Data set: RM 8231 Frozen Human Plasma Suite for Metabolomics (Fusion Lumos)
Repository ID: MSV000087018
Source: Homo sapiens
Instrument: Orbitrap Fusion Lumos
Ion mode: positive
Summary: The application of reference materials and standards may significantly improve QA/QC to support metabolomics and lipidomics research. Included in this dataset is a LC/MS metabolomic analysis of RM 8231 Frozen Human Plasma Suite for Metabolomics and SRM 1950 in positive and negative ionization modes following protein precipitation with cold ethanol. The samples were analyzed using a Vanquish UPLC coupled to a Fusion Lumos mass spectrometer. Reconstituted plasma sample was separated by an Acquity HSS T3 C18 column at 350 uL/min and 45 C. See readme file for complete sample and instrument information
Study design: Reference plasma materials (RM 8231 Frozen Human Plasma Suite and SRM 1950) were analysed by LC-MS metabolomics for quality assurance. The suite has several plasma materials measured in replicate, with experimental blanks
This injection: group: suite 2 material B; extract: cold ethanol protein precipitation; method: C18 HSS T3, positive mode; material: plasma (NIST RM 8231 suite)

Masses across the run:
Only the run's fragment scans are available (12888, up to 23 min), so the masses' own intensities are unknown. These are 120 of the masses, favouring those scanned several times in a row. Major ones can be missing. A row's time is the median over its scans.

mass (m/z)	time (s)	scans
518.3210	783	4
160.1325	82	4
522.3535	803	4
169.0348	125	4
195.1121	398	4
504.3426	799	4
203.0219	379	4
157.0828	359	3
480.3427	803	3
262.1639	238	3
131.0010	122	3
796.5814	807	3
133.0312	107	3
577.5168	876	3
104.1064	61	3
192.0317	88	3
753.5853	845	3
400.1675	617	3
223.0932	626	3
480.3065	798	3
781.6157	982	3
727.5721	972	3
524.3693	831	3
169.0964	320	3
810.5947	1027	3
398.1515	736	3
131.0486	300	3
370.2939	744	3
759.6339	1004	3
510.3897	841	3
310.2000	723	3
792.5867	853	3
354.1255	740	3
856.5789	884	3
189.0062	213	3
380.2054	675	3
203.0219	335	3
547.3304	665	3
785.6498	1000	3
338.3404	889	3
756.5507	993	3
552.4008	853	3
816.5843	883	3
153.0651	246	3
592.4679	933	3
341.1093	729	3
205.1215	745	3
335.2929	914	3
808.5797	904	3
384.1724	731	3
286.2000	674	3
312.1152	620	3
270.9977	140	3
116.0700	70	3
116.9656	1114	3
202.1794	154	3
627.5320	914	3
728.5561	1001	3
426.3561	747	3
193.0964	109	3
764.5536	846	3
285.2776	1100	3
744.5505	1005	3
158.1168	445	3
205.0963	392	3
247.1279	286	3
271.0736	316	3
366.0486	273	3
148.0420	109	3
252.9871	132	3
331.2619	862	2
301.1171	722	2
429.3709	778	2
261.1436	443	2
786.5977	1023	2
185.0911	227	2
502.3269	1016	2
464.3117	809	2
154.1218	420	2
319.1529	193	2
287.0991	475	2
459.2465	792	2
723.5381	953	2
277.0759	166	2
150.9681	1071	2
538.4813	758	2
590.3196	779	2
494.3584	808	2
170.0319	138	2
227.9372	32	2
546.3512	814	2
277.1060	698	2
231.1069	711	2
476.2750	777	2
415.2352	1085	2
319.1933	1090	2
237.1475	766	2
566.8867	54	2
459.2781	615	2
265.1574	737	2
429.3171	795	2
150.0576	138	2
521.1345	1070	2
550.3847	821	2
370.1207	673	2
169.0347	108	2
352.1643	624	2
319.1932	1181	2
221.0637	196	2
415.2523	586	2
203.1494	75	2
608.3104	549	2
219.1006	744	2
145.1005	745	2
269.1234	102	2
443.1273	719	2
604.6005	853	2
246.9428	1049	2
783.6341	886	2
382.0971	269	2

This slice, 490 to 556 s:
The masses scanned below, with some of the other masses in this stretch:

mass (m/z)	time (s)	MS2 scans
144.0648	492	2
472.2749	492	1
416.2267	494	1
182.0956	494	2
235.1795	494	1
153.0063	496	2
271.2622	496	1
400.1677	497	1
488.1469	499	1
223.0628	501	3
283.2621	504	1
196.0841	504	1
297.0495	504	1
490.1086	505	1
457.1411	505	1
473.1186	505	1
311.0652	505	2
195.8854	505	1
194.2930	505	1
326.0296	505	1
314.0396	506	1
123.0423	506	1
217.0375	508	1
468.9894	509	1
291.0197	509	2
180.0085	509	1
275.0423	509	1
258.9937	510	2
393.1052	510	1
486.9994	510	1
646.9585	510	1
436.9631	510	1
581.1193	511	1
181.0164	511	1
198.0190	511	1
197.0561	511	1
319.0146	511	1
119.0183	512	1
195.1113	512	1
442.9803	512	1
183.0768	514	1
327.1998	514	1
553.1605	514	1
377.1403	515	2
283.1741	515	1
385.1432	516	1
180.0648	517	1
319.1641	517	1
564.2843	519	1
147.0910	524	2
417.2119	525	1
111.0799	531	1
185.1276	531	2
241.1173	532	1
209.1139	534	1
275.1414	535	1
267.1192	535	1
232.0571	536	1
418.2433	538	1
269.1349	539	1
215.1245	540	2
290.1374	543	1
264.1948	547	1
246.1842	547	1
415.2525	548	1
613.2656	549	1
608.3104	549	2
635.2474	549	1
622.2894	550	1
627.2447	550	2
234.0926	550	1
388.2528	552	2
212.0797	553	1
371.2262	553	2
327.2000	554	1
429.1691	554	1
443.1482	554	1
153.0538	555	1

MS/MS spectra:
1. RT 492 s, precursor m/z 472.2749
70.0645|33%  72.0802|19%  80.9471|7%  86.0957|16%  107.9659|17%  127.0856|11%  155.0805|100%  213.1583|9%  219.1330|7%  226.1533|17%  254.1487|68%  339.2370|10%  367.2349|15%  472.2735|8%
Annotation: Ion C21H38N5O7+, likely [M+H]+ of C21H37N5O7; structure open.
Chance of each structure for C21H37N5O7 [M+H]+:
- CCC(C)C(NC(=O)C(NC(=O)CNC(=O)C1CCCN1)C(C)C)C(=O)NC(CO)C(=O)O (in silico): 10%
- CC(C)CC(NC(=O)C(NC(=O)CNC(=O)C1CCCN1)C(C)C)C(=O)NC(CO)C(=O)O (in silico): 4%
- something else: 86%
Fragment ions:
- 70.0645 = C4H8N+
- 72.0802 = C4H10N+
- 86.0957 = C5H12N+
- 127.0856 = C6H11N2O+
- 155.0805 = C7H11N2O2+
- 213.1583 = C11H21N2O2+
- 219.1330 = C9H19N2O4+
- 226.1533 = C11H20N3O2+
- 254.1487 = C12H20N3O3+
- 339.2370 = C17H31N4O3+ loss of C4H7NO4
- 472.2735 = C21H38N5O7+ precursor

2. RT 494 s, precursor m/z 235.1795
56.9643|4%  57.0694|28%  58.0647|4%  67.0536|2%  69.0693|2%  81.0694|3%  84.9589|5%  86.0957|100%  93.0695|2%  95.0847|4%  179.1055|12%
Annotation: Ion C14H23N2O+, likely [M+H]+ of C14H22N2O; structure open.
Fragment ions:
- 57.0694 = C4H9+ loss of C10H14N2O
- 58.0647 = C3H8N+ loss of C11H15NO
- 86.0957 = C5H12N+ loss of C9H11NO

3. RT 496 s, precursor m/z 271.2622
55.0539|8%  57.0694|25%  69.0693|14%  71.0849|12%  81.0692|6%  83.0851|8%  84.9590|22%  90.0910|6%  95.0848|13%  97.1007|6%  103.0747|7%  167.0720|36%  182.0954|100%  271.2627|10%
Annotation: Best ion formula, uncertain: C17H35O2+. Much of the strong signal is not assigned to this ion.

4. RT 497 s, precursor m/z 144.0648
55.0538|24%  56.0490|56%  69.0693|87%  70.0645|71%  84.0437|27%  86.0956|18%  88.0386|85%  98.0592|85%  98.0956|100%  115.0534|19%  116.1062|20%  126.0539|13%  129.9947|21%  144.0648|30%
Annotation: The ion is C6H10NO3+.
Fragment ions:
- 55.0538 = C4H7+ loss of C2H3NO3
- 56.0490 = C3H6N+ loss of C3H4O3
- 69.0693 = C5H9+ loss of CHNO3
- 70.0645 = C4H8N+ loss of C2H2O3
- 84.0437 = C4H6NO+ loss of C2H4O2
- 88.0386 = C3H6NO2+ loss of C3H4O
- 98.0592 = C5H8NO+ loss of CH2O2
- 126.0539 = C6H8NO2+ loss of H2O
- 144.0648 = C6H10NO3+ precursor

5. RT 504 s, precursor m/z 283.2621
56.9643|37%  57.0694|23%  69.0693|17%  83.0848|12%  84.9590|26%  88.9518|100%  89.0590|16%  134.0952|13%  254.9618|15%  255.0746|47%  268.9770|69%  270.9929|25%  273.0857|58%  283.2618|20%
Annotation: Best ion formula, uncertain: C18H35O2+. Much of the strong signal is not assigned to this ion.

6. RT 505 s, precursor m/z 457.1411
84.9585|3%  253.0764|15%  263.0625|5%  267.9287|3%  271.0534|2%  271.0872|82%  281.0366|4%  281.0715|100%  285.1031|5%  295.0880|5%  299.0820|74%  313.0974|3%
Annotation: Tentative formulas, best first: C17H26N2NaO11+, score 0.13.

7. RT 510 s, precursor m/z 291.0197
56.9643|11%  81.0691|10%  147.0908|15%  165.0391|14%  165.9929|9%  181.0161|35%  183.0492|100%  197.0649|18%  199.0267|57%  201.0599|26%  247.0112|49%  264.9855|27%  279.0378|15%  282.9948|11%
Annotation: Likely metal adduct ion. This scan alone may not settle the call.

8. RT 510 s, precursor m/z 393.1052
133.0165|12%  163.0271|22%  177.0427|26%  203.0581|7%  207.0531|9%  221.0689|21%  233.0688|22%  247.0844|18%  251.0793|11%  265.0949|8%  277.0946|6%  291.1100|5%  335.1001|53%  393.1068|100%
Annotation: Tentative formulas, best first: C13H21N4O8S+, score 0.09.

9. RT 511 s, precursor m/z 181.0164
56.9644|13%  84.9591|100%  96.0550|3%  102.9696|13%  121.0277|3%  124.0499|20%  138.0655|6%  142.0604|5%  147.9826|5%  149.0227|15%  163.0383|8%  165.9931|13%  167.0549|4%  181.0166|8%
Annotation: Reads as calcium adduct ion (CaC7H9O3+).

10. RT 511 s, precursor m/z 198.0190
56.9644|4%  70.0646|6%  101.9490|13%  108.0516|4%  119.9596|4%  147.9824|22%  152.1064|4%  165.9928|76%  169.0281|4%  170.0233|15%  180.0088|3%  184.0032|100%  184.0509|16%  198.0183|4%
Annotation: Reads as calcium adduct ion (CaC7H10O4+).

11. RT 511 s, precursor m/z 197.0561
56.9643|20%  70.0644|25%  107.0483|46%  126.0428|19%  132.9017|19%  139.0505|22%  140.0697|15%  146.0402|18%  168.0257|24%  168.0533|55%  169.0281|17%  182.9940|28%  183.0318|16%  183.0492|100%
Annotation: Small ions: 107.0483 C7H7O+, 70.0644 C4H8N+.

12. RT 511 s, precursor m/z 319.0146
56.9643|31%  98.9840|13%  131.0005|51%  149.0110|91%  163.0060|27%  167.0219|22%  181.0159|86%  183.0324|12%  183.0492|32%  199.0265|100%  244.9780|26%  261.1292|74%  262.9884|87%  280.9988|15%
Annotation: Likely metal adduct ion.

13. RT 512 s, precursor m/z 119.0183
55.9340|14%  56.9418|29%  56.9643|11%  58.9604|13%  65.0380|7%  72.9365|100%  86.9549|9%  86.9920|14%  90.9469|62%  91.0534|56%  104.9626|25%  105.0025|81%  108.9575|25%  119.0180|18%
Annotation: Reads as magnesium adduct ion (MgC2H7O4+).

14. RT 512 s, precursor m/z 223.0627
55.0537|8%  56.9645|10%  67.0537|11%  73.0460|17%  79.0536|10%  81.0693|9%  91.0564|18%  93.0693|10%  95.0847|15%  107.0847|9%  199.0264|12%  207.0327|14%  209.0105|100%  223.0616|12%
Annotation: Small ions: 107.0847 C8H11+, 95.0847 C7H11+, 93.0693 C7H9+, 81.0693 C6H9+, 79.0536 C6H7+, 67.0537 C5H7+, 55.0537 C4H7+.

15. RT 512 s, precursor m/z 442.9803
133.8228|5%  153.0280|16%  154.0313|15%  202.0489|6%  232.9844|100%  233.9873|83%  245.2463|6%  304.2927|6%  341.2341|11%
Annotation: Likely inorganic or metal-containing ion.

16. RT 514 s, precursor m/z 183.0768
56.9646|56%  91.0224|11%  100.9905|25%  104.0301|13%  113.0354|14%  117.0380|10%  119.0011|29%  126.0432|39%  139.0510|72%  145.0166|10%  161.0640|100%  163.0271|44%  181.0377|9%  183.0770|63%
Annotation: Best ion formula, uncertain: C11H12NaO+. Another ion of the same compound would help confirm this. Much of the strong signal is not assigned to this ion.

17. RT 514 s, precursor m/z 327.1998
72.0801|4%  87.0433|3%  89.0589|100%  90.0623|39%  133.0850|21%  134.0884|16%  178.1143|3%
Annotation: C14H30O8, seen as [M+H]+; assigned to heptaethylene glycol, OCCOCCOCCOCCOCCOCCOCCO.
Chance of each structure for C14H30O8 [M+H]+:
- heptaethylene glycol, OCCOCCOCCOCCOCCOCCOCCO: 97%
- something else: 3%
Fragment ions:
- 89.0589 = C4H9O2+ (piece *CCOCCO)
- 133.0850 = C6H13O3+ (piece *CCOCCOCCO)

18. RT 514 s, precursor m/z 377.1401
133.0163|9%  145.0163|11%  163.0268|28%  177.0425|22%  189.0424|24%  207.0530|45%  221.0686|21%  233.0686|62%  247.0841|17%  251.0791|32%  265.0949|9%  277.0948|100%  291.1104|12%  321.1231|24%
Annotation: Likely metal adduct ion.

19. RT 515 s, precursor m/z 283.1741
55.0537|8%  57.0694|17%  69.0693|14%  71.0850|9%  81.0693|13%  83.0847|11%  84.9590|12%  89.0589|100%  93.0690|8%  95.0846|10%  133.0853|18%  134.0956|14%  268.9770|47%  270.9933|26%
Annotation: Ion C12H27O7+, likely [M+H]+ of C12H26O7; structure open.
Chance of each structure for C12H26O7 [M+H]+:
- Hexaethylene glycol, OCCOCCOCCOCCOCCOCCO: 33%
- something else: 67%
Fragment ions:
- 55.0537 = C4H7+
- 57.0694 = C4H9+
- 69.0693 = C5H9+
- 71.0850 = C5H11+
- 81.0693 = C6H9+
- 83.0847 = C6H11+
- 89.0589 = C4H9O2+ loss of C8H18O5
- 93.0690 = C7H9+
- 95.0846 = C7H11+
- 133.0853 = C6H13O3+ loss of C6H14O4

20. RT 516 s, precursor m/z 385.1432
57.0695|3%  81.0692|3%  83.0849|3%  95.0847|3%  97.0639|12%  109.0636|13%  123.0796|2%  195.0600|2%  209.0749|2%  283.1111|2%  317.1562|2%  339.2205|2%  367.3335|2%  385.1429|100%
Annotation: Small ions: 123.0796 C8H11O+, 109.0636 C7H9O+, 97.0639 C6H9O+, 95.0847 C7H11+, 83.0849 C6H11+, 81.0692 C6H9+, 57.0695 C4H9+. Tentative formulas, best first: C13H25N2O11+, score 0.33.

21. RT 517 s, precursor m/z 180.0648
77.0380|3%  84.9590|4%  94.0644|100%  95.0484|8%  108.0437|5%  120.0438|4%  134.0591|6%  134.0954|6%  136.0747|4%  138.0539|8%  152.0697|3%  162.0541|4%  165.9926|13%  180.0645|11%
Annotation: Level 3: C9H9NO3 | [M+H]+ | 4-Acetamidobenzoic acid or isomer | CC(=O)Nc1ccc(C(=O)O)cc1.
Fragment ions:
- 77.0380 = C6H5+ loss of C3H5NO3
- 94.0644 = C6H8N+ loss of C3H2O3
- 120.0438 = C7H6NO+ loss of C2H4O2
- 134.0591 = C8H8NO+ loss of CH2O2
- 136.0747 = C8H10NO+ loss of CO2
- 138.0539 = C7H8NO2+ loss of C2H2O
- 162.0541 = C9H8NO2+ loss of H2O
- 180.0645 = C9H10NO3+ precursor

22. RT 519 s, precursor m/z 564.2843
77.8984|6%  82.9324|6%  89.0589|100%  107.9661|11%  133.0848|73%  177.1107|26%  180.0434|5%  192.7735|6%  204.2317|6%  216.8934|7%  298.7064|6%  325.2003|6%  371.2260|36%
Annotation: Ion C22H46NO15+, likely [M+NH4]+ of C22H42O15; structure open.
Chance of each structure for C22H42O15 [M+NH4]+:
- O=C(O)C1OC(OCCOCCOCCOCCOCCOCCOCCOCCO)C(O)C(O)C1O (in silico): 16%
- something else: 84%
Fragment ions:
- 89.0589 = C4H9O2+
- 133.0848 = C6H13O3+
- 177.1107 = C8H17O4+
- 371.2260 = C16H35O9+ loss of C6H11NO6

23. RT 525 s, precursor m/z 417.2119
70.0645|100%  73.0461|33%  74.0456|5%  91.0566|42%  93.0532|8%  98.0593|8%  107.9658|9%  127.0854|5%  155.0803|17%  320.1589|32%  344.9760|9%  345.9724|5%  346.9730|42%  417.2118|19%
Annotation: Ion C21H29N4O5+, likely [M+H]+ of C21H28N4O5; structure open. Class: Polypeptides.
Chance of each structure for C21H28N4O5 [M+H]+:
- O=C(CNC(=O)C1CCCN1C(=O)C1CCCN1)NC(Cc1ccccc1)C(=O)O (in silico): 21%
- something else: 79%
Fragment ions:
- 70.0645 = C4H8N+
- 93.0532 = C3H9O3+
- 98.0593 = C5H8NO+
- 127.0854 = C6H11N2O+
- 155.0803 = C7H11N2O2+
- 320.1589 = C16H22N3O4+ loss of C5H7NO
- 417.2118 = C21H29N4O5+ precursor

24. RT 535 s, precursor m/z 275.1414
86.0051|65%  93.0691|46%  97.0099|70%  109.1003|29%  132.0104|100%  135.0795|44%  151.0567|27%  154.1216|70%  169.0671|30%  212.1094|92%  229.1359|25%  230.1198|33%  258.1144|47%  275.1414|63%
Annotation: Ion C12H23N2O3S+, likely [M+H]+ of C12H22N2O3S; structure open.
Chance of each structure for C12H22N2O3S [M+H]+:
- NC(=O)CCCCCCCC1NC(C(=O)O)CS1 (in silico): 13%
- something else: 87%
Fragment ions:
- 86.0051 = C3H4NS+ loss of C9H19NO3
- 93.0691 = C7H9+ loss of C5H14N2O3S
- 97.0099 = C5H5S+ loss of C7H18N2O3
- 109.1003 = C8H13+ loss of C4H10N2O3S
- 132.0104 = C4H6NO2S+ loss of C8H17NO
- 135.0795 = C9H11O+
- 151.0567 = C9H11S+
- 154.1216 = C9H16NO+ loss of C3H7NO2S
- 169.0671 = C9H13OS+ loss of C3H10N2O2
- 212.1094 = C11H18NOS+ loss of CH5NO2
- 229.1359 = C11H21N2OS+ loss of CH2O2
- 230.1198 = C11H20NO2S+ loss of CH3NO
- 258.1144 = C12H20NO3S+ loss of NH3
- 275.1414 = C12H23N2O3S+ precursor

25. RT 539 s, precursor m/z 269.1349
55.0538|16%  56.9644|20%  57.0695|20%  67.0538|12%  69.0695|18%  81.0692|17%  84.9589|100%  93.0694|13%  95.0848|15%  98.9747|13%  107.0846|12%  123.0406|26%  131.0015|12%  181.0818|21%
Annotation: Ion C12H22NaO5+, likely [M+Na]+ of C12H22O5; structure open.
Fragment ions:
- 55.0538 = C4H7+
- 57.0695 = C4H9+
- 67.0538 = C5H7+
- 69.0695 = C5H9+
- 81.0692 = C6H9+ loss of C6H13NaO5
- 93.0694 = C7H9+
- 95.0848 = C7H11+ loss of C5H11NaO5
- 107.0846 = C8H11+
- 123.0406 = C5H8NaO2+ loss of C7H14O3
- 181.0818 = C8H14NaO3+ loss of C4H8O2

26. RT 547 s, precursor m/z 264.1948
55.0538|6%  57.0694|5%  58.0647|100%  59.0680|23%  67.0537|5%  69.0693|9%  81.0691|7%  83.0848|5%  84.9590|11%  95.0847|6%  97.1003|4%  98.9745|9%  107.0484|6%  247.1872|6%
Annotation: Ion C16H26NO2+, likely [M+H]+ of C16H25NO2; structure open.
Chance of each structure for C16H25NO2 [M+H]+:
- Desvenlafaxine, CN(C)CC(c1ccc(O)cc1)C1(O)CCCCC1: 10%
- Tramadol, COc1cccc(C2(O)CCCCC2CN(C)C)c1: 4%
- something else: 86%
Fragment ions:
- 55.0538 = C4H7+
- 57.0694 = C4H9+
- 58.0647 = C3H8N+
- 67.0537 = C5H7+ loss of C11H19NO2
- 69.0693 = C5H9+ loss of C11H17NO2
- 81.0691 = C6H9+ loss of C10H17NO2
- 83.0848 = C6H11+ loss of C10H15NO2
- 95.0847 = C7H11+ loss of C9H15NO2
- 107.0484 = C7H7O+ loss of C9H19NO

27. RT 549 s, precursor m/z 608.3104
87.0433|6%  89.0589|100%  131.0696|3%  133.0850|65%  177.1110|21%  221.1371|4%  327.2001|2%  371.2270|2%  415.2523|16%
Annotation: Ion C24H50NO16+, likely [M+NH4]+ of C24H46O16; structure open.
Chance of each structure for C24H46O16 [M+NH4]+:
- O=C(O)C1OC(OCCOCCOCCOCCOCCOCCOCCOCCOCCO)C(O)C(O)C1O (in silico): 12%
- something else: 88%
Fragment ions:
- 87.0433 = C4H7O2+
- 89.0589 = C4H9O2+
- 133.0850 = C6H13O3+
- 177.1110 = C8H17O4+
- 415.2523 = C21H37NO7+•

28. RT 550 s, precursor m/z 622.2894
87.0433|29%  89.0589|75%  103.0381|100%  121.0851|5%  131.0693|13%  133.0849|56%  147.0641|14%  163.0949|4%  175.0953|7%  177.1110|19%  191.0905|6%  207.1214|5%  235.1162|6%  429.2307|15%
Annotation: Ion C24H48NO17+, likely [M+NH4]+ of C24H44O17; structure open.
Chance of each structure for C24H44O17 [M+NH4]+:
- O=C(COCCOCCOCCOCCOCCOCCOCCOCCO)OC1OC(C(=O)O)C(O)C(O)C1O (in silico): 14%
- something else: 86%
Fragment ions:
- 87.0433 = C4H7O2+
- 89.0589 = C4H9O2+
- 103.0381 = C4H7O3+
- 121.0851 = C5H13O3+
- 131.0693 = C6H11O3+
- 133.0849 = C6H13O3+
- 147.0641 = C6H11O4+
- 163.0949 = C7H15O4+
- 175.0953 = C8H15O4+
- 177.1110 = C8H17O4+
- 191.0905 = C8H15O5+
- 207.1214 = C9H19O5+
- 235.1162 = C10H19O6+
- 429.2307 = C18H37O11+ loss of C6H11NO6

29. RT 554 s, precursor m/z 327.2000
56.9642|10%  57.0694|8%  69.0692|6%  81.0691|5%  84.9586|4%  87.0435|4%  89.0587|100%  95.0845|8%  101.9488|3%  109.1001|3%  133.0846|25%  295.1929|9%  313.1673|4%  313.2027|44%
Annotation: Likely heptaethylene glycol, OCCOCCOCCOCCOCCOCCOCCO (C14H30O8, [M+H]+). Class: Organooxygen compounds.
Chance of each structure for C14H30O8 [M+H]+:
- heptaethylene glycol, OCCOCCOCCOCCOCCOCCOCCO: 79%
- something else: 21%
Fragment ions:
- 57.0694 = C4H9+
- 69.0692 = C5H9+
- 81.0691 = C6H9+
- 87.0435 = C4H7O2+
- 89.0587 = C4H9O2+ (piece *CCOCCO)
- 95.0845 = C7H11+
- 133.0846 = C6H13O3+ (piece *CCOCCOCCO)

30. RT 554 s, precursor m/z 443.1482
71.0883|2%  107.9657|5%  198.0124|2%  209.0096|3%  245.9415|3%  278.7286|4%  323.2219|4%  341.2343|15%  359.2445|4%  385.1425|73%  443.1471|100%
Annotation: Tentative formulas, best first: C19H32KO7S+, score 0.21.

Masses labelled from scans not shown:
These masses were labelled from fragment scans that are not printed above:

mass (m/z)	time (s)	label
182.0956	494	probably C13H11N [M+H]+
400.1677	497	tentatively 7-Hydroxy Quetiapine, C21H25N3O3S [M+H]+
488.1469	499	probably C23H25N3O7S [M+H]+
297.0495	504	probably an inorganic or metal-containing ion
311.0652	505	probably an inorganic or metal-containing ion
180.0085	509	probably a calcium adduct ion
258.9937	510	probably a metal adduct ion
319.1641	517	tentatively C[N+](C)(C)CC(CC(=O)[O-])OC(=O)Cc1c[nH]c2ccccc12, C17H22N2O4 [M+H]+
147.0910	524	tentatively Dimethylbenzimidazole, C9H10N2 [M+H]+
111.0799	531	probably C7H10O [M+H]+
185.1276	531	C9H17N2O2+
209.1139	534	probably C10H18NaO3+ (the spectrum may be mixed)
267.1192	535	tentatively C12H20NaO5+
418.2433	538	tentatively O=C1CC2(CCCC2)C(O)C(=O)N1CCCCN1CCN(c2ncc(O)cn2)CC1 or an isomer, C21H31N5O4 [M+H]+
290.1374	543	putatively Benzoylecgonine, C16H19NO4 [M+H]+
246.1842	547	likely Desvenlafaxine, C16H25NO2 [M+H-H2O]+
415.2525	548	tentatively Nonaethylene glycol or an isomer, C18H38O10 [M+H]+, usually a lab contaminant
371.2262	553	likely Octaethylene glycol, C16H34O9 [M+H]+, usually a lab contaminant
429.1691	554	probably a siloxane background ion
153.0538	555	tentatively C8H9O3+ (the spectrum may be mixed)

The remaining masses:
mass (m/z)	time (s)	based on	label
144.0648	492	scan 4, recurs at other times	C6H10NO3+ (perhaps background, or a peak's tail)
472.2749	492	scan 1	probably C21H37N5O7 [M+H]+
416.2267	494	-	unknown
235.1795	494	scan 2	probably C14H22N2O [M+H]+
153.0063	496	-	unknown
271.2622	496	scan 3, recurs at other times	tentatively C17H35O2+ (the spectrum may be mixed) (perhaps background, or a peak's tail)
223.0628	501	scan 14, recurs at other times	unknown (perhaps background, or a peak's tail)
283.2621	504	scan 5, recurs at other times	tentatively C18H35O2+ (the spectrum may be mixed) (perhaps background, or a peak's tail)
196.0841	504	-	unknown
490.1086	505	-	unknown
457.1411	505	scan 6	unknown
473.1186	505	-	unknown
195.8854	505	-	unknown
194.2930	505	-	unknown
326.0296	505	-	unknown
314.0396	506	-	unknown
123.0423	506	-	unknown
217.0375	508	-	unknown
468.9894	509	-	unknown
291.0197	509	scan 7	probably a metal adduct ion
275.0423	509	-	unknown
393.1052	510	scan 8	unknown
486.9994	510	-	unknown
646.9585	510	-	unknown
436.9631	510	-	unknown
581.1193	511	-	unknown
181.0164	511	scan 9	probably a calcium adduct ion
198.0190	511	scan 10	probably a calcium adduct ion
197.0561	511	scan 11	unknown
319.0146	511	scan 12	probably a metal adduct ion
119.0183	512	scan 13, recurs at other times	probably a magnesium adduct ion (perhaps background, or a peak's tail)
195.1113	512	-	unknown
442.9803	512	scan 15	probably an inorganic or metal-containing ion
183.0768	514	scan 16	tentatively C11H12NaO+ (the spectrum may be mixed)
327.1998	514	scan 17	heptaethylene glycol, C14H30O8 [M+H]+, usually a lab contaminant
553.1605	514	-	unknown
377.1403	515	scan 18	probably a metal adduct ion
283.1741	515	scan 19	probably C12H26O7 [M+H]+
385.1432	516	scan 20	unknown
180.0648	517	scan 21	tentatively 4-Acetamidobenzoic acid or an isomer, C9H9NO3 [M+H]+
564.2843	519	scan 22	probably C22H42O15 [M+NH4]+
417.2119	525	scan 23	probably C21H28N4O5 [M+H]+
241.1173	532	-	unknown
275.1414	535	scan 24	probably C12H22N2O3S [M+H]+
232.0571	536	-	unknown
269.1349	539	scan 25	probably C12H22O5 [M+Na]+
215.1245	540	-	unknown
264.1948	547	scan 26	probably C16H25NO2 [M+H]+
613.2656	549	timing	probably [M+Na]+ of the molecule that gives 608.3104 (C24H46O16)
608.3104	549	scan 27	probably C24H46O16 [M+NH4]+
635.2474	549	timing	probably [M+2Na-H]+ of the molecule that gives 608.3104 (C24H46O16)
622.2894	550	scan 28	probably C24H44O17 [M+NH4]+
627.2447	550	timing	probably [M+Na]+ of the molecule that gives 622.2894 (C24H44O17)
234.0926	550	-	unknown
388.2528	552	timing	probably [M+NH4]+ of the molecule that gives 371.2262 (likely Octaethylene glycol), usually a lab contaminant
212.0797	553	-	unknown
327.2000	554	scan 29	likely heptaethylene glycol, C14H30O8 [M+H]+, usually a lab contaminant
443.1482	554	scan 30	unknown

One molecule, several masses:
- At 549 s, 3 masses probably come from one molecule, C24H46O16: 608.3104 [M+NH4]+, 613.2656 [M+Na]+ and 635.2474 [M+2Na-H]+.
- At 550 s, 2 masses probably come from one molecule, C24H44O17: 622.2894 [M+NH4]+ and 627.2447 [M+Na]+.
- At 553 s, 2 masses probably come from one molecule, likely Octaethylene glycol (C16H34O9), usually a lab contaminant: 371.2262 [M+H]+ and 388.2528 [M+NH4]+.